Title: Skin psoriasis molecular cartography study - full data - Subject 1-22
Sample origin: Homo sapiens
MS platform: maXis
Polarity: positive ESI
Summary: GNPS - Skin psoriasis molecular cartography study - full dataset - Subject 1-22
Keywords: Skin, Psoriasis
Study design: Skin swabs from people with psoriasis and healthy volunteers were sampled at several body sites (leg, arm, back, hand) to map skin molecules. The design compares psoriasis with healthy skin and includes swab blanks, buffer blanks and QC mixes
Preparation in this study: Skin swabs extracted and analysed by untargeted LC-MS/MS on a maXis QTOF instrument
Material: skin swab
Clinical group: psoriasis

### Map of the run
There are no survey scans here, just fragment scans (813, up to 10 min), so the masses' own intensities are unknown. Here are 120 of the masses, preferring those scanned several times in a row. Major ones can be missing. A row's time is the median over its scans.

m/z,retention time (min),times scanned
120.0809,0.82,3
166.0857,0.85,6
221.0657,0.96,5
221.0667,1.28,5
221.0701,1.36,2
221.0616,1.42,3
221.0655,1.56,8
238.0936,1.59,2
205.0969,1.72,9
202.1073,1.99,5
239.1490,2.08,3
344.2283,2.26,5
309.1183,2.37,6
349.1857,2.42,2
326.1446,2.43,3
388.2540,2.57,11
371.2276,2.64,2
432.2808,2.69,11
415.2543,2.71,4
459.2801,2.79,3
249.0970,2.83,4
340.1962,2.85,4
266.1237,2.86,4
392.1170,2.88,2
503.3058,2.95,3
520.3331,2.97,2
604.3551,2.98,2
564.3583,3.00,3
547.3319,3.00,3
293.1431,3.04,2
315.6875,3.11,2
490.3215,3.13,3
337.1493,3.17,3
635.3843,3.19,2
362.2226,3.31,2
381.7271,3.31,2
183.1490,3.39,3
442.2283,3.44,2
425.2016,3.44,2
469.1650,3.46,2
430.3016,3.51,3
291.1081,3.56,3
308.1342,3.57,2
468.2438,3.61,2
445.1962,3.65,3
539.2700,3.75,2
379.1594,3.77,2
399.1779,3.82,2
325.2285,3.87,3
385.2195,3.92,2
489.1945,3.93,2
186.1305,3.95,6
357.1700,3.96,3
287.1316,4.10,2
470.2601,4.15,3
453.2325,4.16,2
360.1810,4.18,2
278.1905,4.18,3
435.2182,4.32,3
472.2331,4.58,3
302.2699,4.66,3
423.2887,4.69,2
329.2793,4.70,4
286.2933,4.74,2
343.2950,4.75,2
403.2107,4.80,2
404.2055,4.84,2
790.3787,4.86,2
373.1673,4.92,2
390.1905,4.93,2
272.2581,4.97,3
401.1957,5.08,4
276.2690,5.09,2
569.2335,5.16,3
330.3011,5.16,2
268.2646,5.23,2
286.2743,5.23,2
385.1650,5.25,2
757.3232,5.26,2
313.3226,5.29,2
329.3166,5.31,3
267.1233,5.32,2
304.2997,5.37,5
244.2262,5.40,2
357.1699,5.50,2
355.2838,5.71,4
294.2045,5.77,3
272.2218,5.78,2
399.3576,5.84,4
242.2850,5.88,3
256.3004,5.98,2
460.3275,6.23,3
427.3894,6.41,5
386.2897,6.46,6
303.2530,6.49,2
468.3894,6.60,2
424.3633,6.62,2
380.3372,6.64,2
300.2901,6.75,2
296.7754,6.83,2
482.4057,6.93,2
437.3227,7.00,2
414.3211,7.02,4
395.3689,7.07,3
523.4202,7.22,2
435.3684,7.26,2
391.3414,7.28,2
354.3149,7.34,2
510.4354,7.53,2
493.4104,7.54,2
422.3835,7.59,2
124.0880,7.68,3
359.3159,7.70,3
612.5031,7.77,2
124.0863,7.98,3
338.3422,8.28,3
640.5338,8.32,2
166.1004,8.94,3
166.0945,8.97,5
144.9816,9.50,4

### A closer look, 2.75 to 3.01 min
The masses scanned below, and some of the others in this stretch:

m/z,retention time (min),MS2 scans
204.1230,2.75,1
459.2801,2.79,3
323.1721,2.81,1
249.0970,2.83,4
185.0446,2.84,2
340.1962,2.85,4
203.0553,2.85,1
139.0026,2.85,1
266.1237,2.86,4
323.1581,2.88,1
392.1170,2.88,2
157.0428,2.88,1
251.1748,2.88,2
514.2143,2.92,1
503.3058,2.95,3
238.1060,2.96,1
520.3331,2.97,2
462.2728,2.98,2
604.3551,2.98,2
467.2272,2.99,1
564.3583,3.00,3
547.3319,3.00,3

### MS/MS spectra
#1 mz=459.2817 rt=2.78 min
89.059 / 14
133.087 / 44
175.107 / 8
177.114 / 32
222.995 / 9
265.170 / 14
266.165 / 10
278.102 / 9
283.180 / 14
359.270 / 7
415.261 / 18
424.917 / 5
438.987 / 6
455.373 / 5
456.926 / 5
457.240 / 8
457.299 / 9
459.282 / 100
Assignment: Likely decaethylene glycol, OCCOCCOCCOCCOCCOCCOCCOCCOCCOCCO (C20H42O11, [M+H]+).

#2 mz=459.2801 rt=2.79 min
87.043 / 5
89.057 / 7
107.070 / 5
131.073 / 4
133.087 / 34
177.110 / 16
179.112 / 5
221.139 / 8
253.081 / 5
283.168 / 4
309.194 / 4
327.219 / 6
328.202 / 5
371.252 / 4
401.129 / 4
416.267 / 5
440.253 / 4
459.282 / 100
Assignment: Likely decaethylene glycol, OCCOCCOCCOCCOCCOCCOCCOCCOCCOCCO (C20H42O11, [M+H]+).

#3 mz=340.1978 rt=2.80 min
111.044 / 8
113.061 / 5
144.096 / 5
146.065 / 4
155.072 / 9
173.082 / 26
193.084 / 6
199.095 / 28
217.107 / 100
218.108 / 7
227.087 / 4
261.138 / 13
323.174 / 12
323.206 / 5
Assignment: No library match. Ranked ion formulas (unconfirmed): C18H27N3NaO2+, score 0.13. Fragments with one fitting formula: 113.061 C6H9O2+.

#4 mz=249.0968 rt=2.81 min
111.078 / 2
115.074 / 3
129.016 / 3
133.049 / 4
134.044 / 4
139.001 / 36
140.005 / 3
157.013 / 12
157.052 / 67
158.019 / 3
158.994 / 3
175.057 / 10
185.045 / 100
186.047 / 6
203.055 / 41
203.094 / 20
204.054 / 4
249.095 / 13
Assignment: The ion is C10H17O7+. A better scan would help confirm this.

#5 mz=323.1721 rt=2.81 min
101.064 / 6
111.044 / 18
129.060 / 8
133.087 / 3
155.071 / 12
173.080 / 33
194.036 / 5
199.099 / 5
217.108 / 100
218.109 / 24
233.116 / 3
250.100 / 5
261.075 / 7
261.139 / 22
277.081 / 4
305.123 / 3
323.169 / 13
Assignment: Likely bis[2-(2-hydroxyethoxy)ethyl] hexanedioate, O=C(CCCCC(=O)OCCOCCO)OCCOCCO (C14H26O8, [M+H]+). Likely class: Fatty Acyls.
Fragment ions: m/z 323.169 precursor; m/z 217.108 C10H17O5+ (loss of C4H10O3); m/z 173.080 C8H13O4+ (loss of C6H14O4); m/z 155.071 C8H11O3+; m/z 111.044 C6H7O2+
Structure candidates for C14H26O8 [M+H]+, most likely first: bis[2-(2-hydroxyethoxy)ethyl] hexanedioate, O=C(CCCCC(=O)OCCOCCO)OCCOCCO (0.70); none of these (0.30)

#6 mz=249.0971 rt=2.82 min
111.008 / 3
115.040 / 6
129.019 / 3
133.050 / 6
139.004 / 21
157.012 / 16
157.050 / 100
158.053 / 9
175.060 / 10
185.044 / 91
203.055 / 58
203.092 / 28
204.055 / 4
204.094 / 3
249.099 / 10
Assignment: Likely formula C10H16O7 ([M+H]+, ion C10H17O7+). Likely class: Carboxylic acids and derivatives.
Fragment ions: m/z 249.099 precursor; m/z 203.092 C9H15O5+ (loss of CH2O2); m/z 203.055 C8H11O6+ (loss of C2H6O); m/z 185.044 C8H9O5+; m/z 175.060 C7H11O5+ (loss of C3H6O2); m/z 157.050 C7H9O4+ (loss of C3H8O3); m/z 133.050 C5H9O4+ (loss of C5H8O3); m/z 115.040 C5H7O3+ (loss of C5H10O4)
Structure candidates for C10H16O7 [M+H]+, most likely first: CCOC(=O)CC(O)(CC(=O)OCC)C(=O)O (0.24); 5-ethoxy-3-ethoxycarbonyl-3-hydroxy-5-oxopentanoic acid, CCOC(=O)CC(O)(CC(=O)O)C(=O)OCC (0.13); 2-ethoxy-2-(2-ethoxy-2-oxoethyl)butanedioic acid, CCOC(=O)CC(CC(=O)O)(OCC)C(=O)O (0.04); none of these (0.59)

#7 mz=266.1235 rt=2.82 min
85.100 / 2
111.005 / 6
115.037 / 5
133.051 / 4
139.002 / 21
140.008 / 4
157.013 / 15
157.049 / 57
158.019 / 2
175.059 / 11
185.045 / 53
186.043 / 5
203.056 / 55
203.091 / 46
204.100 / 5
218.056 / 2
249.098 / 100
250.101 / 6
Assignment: Appears at about the same time as scan 6, and together they fit one molecule, C10H16O7, as [M+H]+ there and [M+NH4]+ here. So this ion is probably C10H20NO7+.
Fragment ions: m/z 249.098 C10H17O7+ (loss of NH3); m/z 203.091 C9H15O5+ (loss of CH5NO2); m/z 203.056 C8H11O6+; m/z 185.045 C8H9O5+; m/z 157.049 C7H9O4+
Structure candidates for C10H16O7 [M+NH4]+, most likely first: CCOC(=O)CC(O)(CC(=O)OCC)C(=O)O (0.16); 5-ethoxy-3-ethoxycarbonyl-3-hydroxy-5-oxopentanoic acid, CCOC(=O)CC(O)(CC(=O)O)C(=O)OCC (0.16); 3-ethoxy-3-ethoxycarbonylpentanedioic acid, CCOC(=O)C(CC(=O)O)(CC(=O)O)OCC (0.03); none of these (0.65)

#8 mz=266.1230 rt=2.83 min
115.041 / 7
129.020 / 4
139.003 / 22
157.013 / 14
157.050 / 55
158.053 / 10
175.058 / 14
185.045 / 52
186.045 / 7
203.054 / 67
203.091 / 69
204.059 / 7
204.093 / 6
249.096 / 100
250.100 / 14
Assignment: Elutes with scan 6, and the two masses fit one molecule, C10H16O7, as [M+H]+ there and [M+NH4]+ here. So this ion is probably C10H20NO7+.
Fragment ions: m/z 249.096 C10H17O7+ (loss of NH3); m/z 203.091 C9H15O5+ (loss of CH5NO2); m/z 203.054 C8H11O6+; m/z 185.045 C8H9O5+; m/z 157.050 C7H9O4+
Structure candidates for C10H16O7 [M+NH4]+, most likely first: CCOC(=O)CC(O)(CC(=O)OCC)C(=O)O (0.16); 5-ethoxy-3-ethoxycarbonyl-3-hydroxy-5-oxopentanoic acid, CCOC(=O)CC(O)(CC(=O)O)C(=O)OCC (0.16); 3-ethoxy-3-ethoxycarbonylpentanedioic acid, CCOC(=O)C(CC(=O)O)(CC(=O)O)OCC (0.03); none of these (0.65)

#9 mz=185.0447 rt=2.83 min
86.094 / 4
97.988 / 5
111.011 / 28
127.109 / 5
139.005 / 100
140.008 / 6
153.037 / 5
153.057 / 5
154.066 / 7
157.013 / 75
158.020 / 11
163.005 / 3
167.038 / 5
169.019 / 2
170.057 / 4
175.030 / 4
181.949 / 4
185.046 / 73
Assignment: The ion is C8H9O5+. A better scan would help confirm this.

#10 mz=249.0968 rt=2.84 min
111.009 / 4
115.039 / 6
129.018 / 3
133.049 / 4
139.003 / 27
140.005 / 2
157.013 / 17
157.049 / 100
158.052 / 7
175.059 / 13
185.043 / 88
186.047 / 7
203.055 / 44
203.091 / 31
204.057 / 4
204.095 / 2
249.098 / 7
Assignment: The ion is C10H17O7+. Likely class: Carboxylic acids and derivatives.
Fragment ions: m/z 249.098 precursor; m/z 203.091 C9H15O5+ (loss of CH2O2); m/z 203.055 C8H11O6+ (loss of C2H6O); m/z 185.043 C8H9O5+; m/z 175.059 C7H11O5+ (loss of C3H6O2); m/z 157.049 C7H9O4+ (loss of C3H8O3); m/z 115.039 C5H7O3+ (loss of C5H10O4)

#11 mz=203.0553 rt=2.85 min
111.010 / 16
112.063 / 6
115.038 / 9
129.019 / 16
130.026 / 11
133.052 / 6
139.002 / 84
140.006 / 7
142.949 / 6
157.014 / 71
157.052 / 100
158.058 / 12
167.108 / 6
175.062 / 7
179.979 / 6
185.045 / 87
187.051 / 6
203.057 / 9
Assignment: Likely formula C8H10O6 ([M+H]+, ion C8H11O6+).
Fragment ions: m/z 203.057 precursor; m/z 185.045 C8H9O5+ (loss of H2O); m/z 157.014 C6H5O5+ (loss of C2H6O); m/z 129.019 C5H5O4+ (loss of C3H6O2); m/z 115.038 C5H7O3+ (loss of C3H4O3)
Structure candidates for C8H10O6 [M+H]+, most likely first: Ethyl aconitate, CCOC(=O)C=C(CC(=O)O)C(=O)O (0.24); 3-ethoxycarbonylpent-2-enedioic acid, CCOC(=O)C(=CC(=O)O)CC(=O)O (0.05); CCOC(=O)CC(=O)CC(=O)C(=O)O (in silico) (0.05); 2-(3-ethoxy-3-oxopropylidene)propanedioic acid, CCOC(=O)CC=C(C(=O)O)C(=O)O (0.03); none of these (0.63)

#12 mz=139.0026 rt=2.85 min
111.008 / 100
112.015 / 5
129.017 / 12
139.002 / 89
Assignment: The ion is C6H3O4+.
Fragment ions: m/z 139.002 precursor; m/z 111.008 C5H3O3+ (loss of CO)

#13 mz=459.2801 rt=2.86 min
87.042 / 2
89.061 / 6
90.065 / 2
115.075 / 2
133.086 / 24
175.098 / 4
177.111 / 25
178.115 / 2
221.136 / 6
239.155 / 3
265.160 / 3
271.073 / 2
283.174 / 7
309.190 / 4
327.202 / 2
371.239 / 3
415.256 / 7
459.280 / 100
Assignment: C20H42O11, [M+H]+: decaethylene glycol or an isomer (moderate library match). O(CCOCCOCCOCCOCCO)CCOCCOCCOCCOCCO. Compound class: Organic oxygen compounds / Organooxygen compounds.
Fragment ions: m/z 459.280 precursor; m/z 415.256 C18H39O10+ (loss of C2H4O); m/z 327.202 C14H31O8+ (loss of C6H12O3); m/z 309.190 C14H29O7+ (loss of C6H14O4); m/z 283.174 C12H27O7+ (loss of C8H16O4); m/z 177.111 C8H17O4+; m/z 175.098 C8H15O4+; m/z 133.086 C6H13O3+; m/z 89.061 C4H9O2+

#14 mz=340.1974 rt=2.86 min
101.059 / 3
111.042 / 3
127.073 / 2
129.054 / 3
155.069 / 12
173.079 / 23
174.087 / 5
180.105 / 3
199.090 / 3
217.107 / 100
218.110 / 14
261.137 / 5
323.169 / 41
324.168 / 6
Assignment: Elutes with scan 5, and the two masses fit one molecule, C14H26O8, as [M+H]+ there and [M+NH4]+ here. Without that clue: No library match. No confident formula.

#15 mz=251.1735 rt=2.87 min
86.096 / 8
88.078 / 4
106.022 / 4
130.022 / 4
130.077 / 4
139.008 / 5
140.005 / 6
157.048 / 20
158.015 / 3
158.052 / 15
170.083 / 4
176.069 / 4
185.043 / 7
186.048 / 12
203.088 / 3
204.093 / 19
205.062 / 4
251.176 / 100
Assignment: Ion formula probably C14H23N2O2+. A better scan would help confirm this.

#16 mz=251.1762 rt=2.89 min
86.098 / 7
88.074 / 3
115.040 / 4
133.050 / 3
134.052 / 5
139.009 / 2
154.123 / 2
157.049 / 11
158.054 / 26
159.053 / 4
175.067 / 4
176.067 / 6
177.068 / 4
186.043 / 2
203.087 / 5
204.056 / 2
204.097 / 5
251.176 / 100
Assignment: Ion formula probably C14H23N2O2+. A better scan would help confirm this.

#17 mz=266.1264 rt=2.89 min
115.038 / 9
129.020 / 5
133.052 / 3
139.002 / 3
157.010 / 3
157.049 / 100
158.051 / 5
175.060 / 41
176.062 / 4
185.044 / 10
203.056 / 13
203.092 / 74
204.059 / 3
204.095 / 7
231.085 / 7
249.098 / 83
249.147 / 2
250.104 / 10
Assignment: Appears at about the same time as scan 6, and the two masses fit one molecule, C10H16O7, as [M+H]+ there and [M+NH4]+ here. From this scan alone: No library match. No confident formula.

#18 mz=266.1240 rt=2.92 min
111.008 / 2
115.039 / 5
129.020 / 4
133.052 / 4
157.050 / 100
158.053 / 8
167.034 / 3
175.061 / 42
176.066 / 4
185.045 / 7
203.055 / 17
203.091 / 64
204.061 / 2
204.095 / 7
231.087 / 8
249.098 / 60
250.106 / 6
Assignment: Elutes with scan 6, and together they fit one molecule, C10H16O7, as [M+H]+ there and [M+NH4]+ here. The ion is then C10H20NO7+.
Fragment ions: m/z 249.098 C10H17O7+ (loss of NH3); m/z 231.087 C10H15O6+ (loss of H2O + NH3); m/z 203.091 C9H15O5+ (loss of CH5NO2); m/z 203.055 C8H11O6+; m/z 185.045 C8H9O5+; m/z 175.061 C7H11O5+ (loss of C3H9NO2); m/z 157.050 C7H9O4+; m/z 115.039 C5H7O3+ (loss of C5H13NO4)
Structure candidates for C10H16O7 [M+NH4]+, most likely first: CCOC(=O)CC(O)(CC(=O)OCC)C(=O)O (0.16); 5-ethoxy-3-ethoxycarbonyl-3-hydroxy-5-oxopentanoic acid, CCOC(=O)CC(O)(CC(=O)O)C(=O)OCC (0.16); 3-ethoxy-3-ethoxycarbonylpentanedioic acid, CCOC(=O)C(CC(=O)O)(CC(=O)O)OCC (0.03); none of these (0.65)

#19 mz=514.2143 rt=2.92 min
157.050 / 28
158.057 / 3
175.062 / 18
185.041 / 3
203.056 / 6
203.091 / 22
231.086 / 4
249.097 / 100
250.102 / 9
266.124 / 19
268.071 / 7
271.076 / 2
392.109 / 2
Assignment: Likely formula C10H16O7 ([2M+NH4]+, ion C20H36NO14+). Likely class: Carboxylic acids and derivatives. This ion alone may not settle the call.
Fragment ions: m/z 266.124 C10H20NO7+; m/z 249.097 C10H17O7+; m/z 203.091 C9H15O5+; m/z 203.056 C8H11O6+; m/z 175.062 C10H9NO2+•; m/z 157.050 C7H9O4+

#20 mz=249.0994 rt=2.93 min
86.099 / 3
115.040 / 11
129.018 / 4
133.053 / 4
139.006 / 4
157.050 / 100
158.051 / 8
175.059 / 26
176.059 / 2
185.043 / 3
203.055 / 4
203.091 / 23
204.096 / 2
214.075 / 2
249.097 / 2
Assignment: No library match. Ranked ion formulas (unconfirmed): C11H13N4O3+, score 0.11.

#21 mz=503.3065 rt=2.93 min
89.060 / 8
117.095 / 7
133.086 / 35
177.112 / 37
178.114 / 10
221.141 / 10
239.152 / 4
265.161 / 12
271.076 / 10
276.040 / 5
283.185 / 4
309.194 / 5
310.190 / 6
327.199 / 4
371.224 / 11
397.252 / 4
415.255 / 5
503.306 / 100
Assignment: Likely undecaethylene glycol, OCCOCCOCCOCCOCCOCCOCCOCCOCCOCCOCCO (C22H46O12, [M+H]+). Likely class: Organooxygen compounds.
Fragment ions: m/z 503.306 precursor; m/z 415.255 C18H39O10+ (loss of C4H8O2); m/z 265.161 C19H21O+; m/z 177.112 C8H17O4+; m/z 133.086 C6H13O3+; m/z 89.060 C4H9O2+
Structure candidates for C22H46O12 [M+H]+, most likely first: undecaethylene glycol, OCCOCCOCCOCCOCCOCCOCCOCCOCCOCCOCCO (0.83); none of these (0.17)

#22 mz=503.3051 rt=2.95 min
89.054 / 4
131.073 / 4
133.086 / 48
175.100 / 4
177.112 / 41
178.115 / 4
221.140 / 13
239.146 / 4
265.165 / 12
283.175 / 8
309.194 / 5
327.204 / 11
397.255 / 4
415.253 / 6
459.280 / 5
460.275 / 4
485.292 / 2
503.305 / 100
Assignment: Likely undecaethylene glycol, OCCOCCOCCOCCOCCOCCOCCOCCOCCOCCOCCO (C22H46O12, [M+H]+). Likely class: Organooxygen compounds.
Fragment ions: m/z 503.305 precursor; m/z 459.280 C20H43O11+ (loss of C2H4O); m/z 415.253 C18H39O10+ (loss of C4H8O2); m/z 327.204 C14H31O8+ (loss of C8H16O4); m/z 283.175 C12H27O7+; m/z 265.165 C12H25O6+; m/z 177.112 C8H17O4+; m/z 133.086 C6H13O3+
Structure candidates for C22H46O12 [M+H]+, most likely first: undecaethylene glycol, OCCOCCOCCOCCOCCOCCOCCOCCOCCOCCOCCO (0.76); none of these (0.24)

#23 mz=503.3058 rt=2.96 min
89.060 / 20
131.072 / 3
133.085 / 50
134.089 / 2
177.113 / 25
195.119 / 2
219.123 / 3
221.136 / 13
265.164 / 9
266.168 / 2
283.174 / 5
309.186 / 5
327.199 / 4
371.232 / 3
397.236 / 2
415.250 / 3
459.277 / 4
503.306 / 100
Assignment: [M+H]+ of C22H46O12. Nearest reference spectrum undecaethylene glycol, OCCOCCOCCOCCOCCOCCOCCOCCOCCOCCOCCO; the fit is partial, so an isomer is as likely. Belongs to Organic oxygen compounds > Organooxygen compounds.
Fragment ions: m/z 503.306 precursor; m/z 283.174 C12H27O7+; m/z 265.164 C12H25O6+; m/z 177.113 C8H17O4+; m/z 133.085 C6H13O3+; m/z 89.060 C4H9O2+

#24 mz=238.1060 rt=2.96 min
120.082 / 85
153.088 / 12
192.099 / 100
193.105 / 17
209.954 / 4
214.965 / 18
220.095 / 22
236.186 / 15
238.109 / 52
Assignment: The ion is C12H16NO4+. A better scan would help confirm this.

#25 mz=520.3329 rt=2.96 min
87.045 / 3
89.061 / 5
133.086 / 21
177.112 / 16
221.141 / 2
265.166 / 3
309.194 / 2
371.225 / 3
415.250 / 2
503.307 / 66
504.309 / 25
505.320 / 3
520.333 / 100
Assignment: Elutes with scan 21, and together they fit one molecule, C22H46O12, as [M+H]+ there and [M+NH4]+ here. Likely undecaethylene glycol, OCCOCCOCCOCCOCCOCCOCCOCCOCCOCCOCCO (C22H46O12, [M+NH4]+). Likely class: Organooxygen compounds.
Fragment ions: m/z 520.333 precursor; m/z 503.307 C22H47O12+ (loss of NH3); m/z 177.112 C8H17O4+; m/z 133.086 C6H13O3+; m/z 89.061 C4H9O2+; m/z 87.045 C4H7O2+
Structure candidates for C22H46O12 [M+NH4]+, most likely first: undecaethylene glycol, OCCOCCOCCOCCOCCOCCOCCOCCOCCOCCOCCO (0.85); none of these (0.15)

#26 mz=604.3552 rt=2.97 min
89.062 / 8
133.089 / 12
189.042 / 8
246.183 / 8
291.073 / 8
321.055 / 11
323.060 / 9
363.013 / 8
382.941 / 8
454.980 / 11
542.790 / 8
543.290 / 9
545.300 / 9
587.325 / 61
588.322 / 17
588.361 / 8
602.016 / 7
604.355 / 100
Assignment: The ion is C26H54NO14+. A better scan would help confirm this.
Fragment ions: m/z 604.355 precursor; m/z 588.322 C25H50NO14+ (loss of CH4); m/z 587.325 C26H51O14+ (loss of NH3); m/z 323.060 C11H15O11+; m/z 291.073 C11H15O9+; m/z 189.042 C10H7NO3+•

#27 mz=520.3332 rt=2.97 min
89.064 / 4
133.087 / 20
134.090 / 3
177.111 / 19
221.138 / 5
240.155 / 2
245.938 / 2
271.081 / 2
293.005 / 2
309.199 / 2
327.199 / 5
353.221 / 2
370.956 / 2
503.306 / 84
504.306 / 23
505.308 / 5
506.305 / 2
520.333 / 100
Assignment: Elutes with scan 21, and the two masses fit one molecule, C22H46O12, as [M+H]+ there and [M+NH4]+ here. [M+NH4]+ of C22H46O12; best candidate, uncertain: undecaethylene glycol, OCCOCCOCCOCCOCCOCCOCCOCCOCCOCCOCCO. Likely class: Organooxygen compounds. A better scan would help confirm this.
Fragment ions: m/z 520.333 precursor; m/z 503.306 C22H47O12+ (loss of NH3); m/z 221.138 C10H21O5+; m/z 133.087 C6H13O3+
Structure candidates for C22H46O12 [M+NH4]+, most likely first: undecaethylene glycol, OCCOCCOCCOCCOCCOCCOCCOCCOCCOCCOCCO (0.69); none of these (0.31)

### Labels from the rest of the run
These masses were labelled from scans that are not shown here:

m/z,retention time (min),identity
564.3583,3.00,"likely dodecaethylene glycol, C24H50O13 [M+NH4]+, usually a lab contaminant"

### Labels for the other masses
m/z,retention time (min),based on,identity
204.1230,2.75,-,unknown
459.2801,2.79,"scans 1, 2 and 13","likely decaethylene glycol, C20H42O11 [M+H]+, usually a lab contaminant"
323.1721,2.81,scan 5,"likely bis[2-(2-hydroxyethoxy)ethyl] hexanedioate, C14H26O8 [M+H]+, usually a lab contaminant"
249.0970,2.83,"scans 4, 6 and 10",probably C10H16O7 [M+H]+
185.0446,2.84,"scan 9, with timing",probably [M+H-H2O]+ of the molecule that gives 203.0553 (C8H10O6)
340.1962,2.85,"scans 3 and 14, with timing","probably [M+NH4]+ of the molecule that gives 323.1721 (likely bis[2-(2-hydroxyethoxy)ethyl] hexanedioate), usually a lab contaminant"
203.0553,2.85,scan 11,probably C8H10O6 [M+H]+
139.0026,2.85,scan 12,C6H3O4+
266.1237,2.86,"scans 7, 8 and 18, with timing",probably [M+NH4]+ of the molecule that gives 249.0970 (C10H16O7)
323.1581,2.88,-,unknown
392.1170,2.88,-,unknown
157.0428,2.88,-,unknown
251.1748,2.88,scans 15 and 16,tentatively C14H23N2O2+
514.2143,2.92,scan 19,probably C10H16O7 [2M+NH4]+
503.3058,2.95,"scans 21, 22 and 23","likely undecaethylene glycol, C22H46O12 [M+H]+, usually a lab contaminant"
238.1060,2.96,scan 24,probably C12H16NO4+
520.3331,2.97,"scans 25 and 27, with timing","probably [M+NH4]+ of the molecule that gives 503.3058 (likely undecaethylene glycol), usually a lab contaminant"
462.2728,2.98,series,"likely an ethoxylated polymer, in a series with steps of C2H4O"
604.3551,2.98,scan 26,probably C26H54NO14+
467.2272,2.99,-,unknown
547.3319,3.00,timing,"probably [M+H]+ of the molecule that gives 564.3583 (likely dodecaethylene glycol), usually a lab contaminant"

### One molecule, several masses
- At 2.81 min, 2 masses probably come from one molecule, likely bis[2-(2-hydroxyethoxy)ethyl] hexanedioate (C14H26O8), usually a lab contaminant: 323.1721 [M+H]+ and 340.1962 [M+NH4]+.
- At 2.83 min, 2 masses probably come from one molecule, C10H16O7: 249.0970 [M+H]+ and 266.1237 [M+NH4]+.
- At 2.85 min, 2 masses probably come from one molecule, C8H10O6: 203.0553 [M+H]+ and 185.0446 [M+H-H2O]+.
- At 2.95 min, 2 masses probably come from one molecule, likely undecaethylene glycol (C22H46O12), usually a lab contaminant: 503.3058 [M+H]+ and 520.3331 [M+NH4]+.
- At 3.00 min, 2 masses probably come from one molecule, likely dodecaethylene glycol (C24H50O13), usually a lab contaminant: 564.3583 [M+NH4]+ and 547.3319 [M+H]+.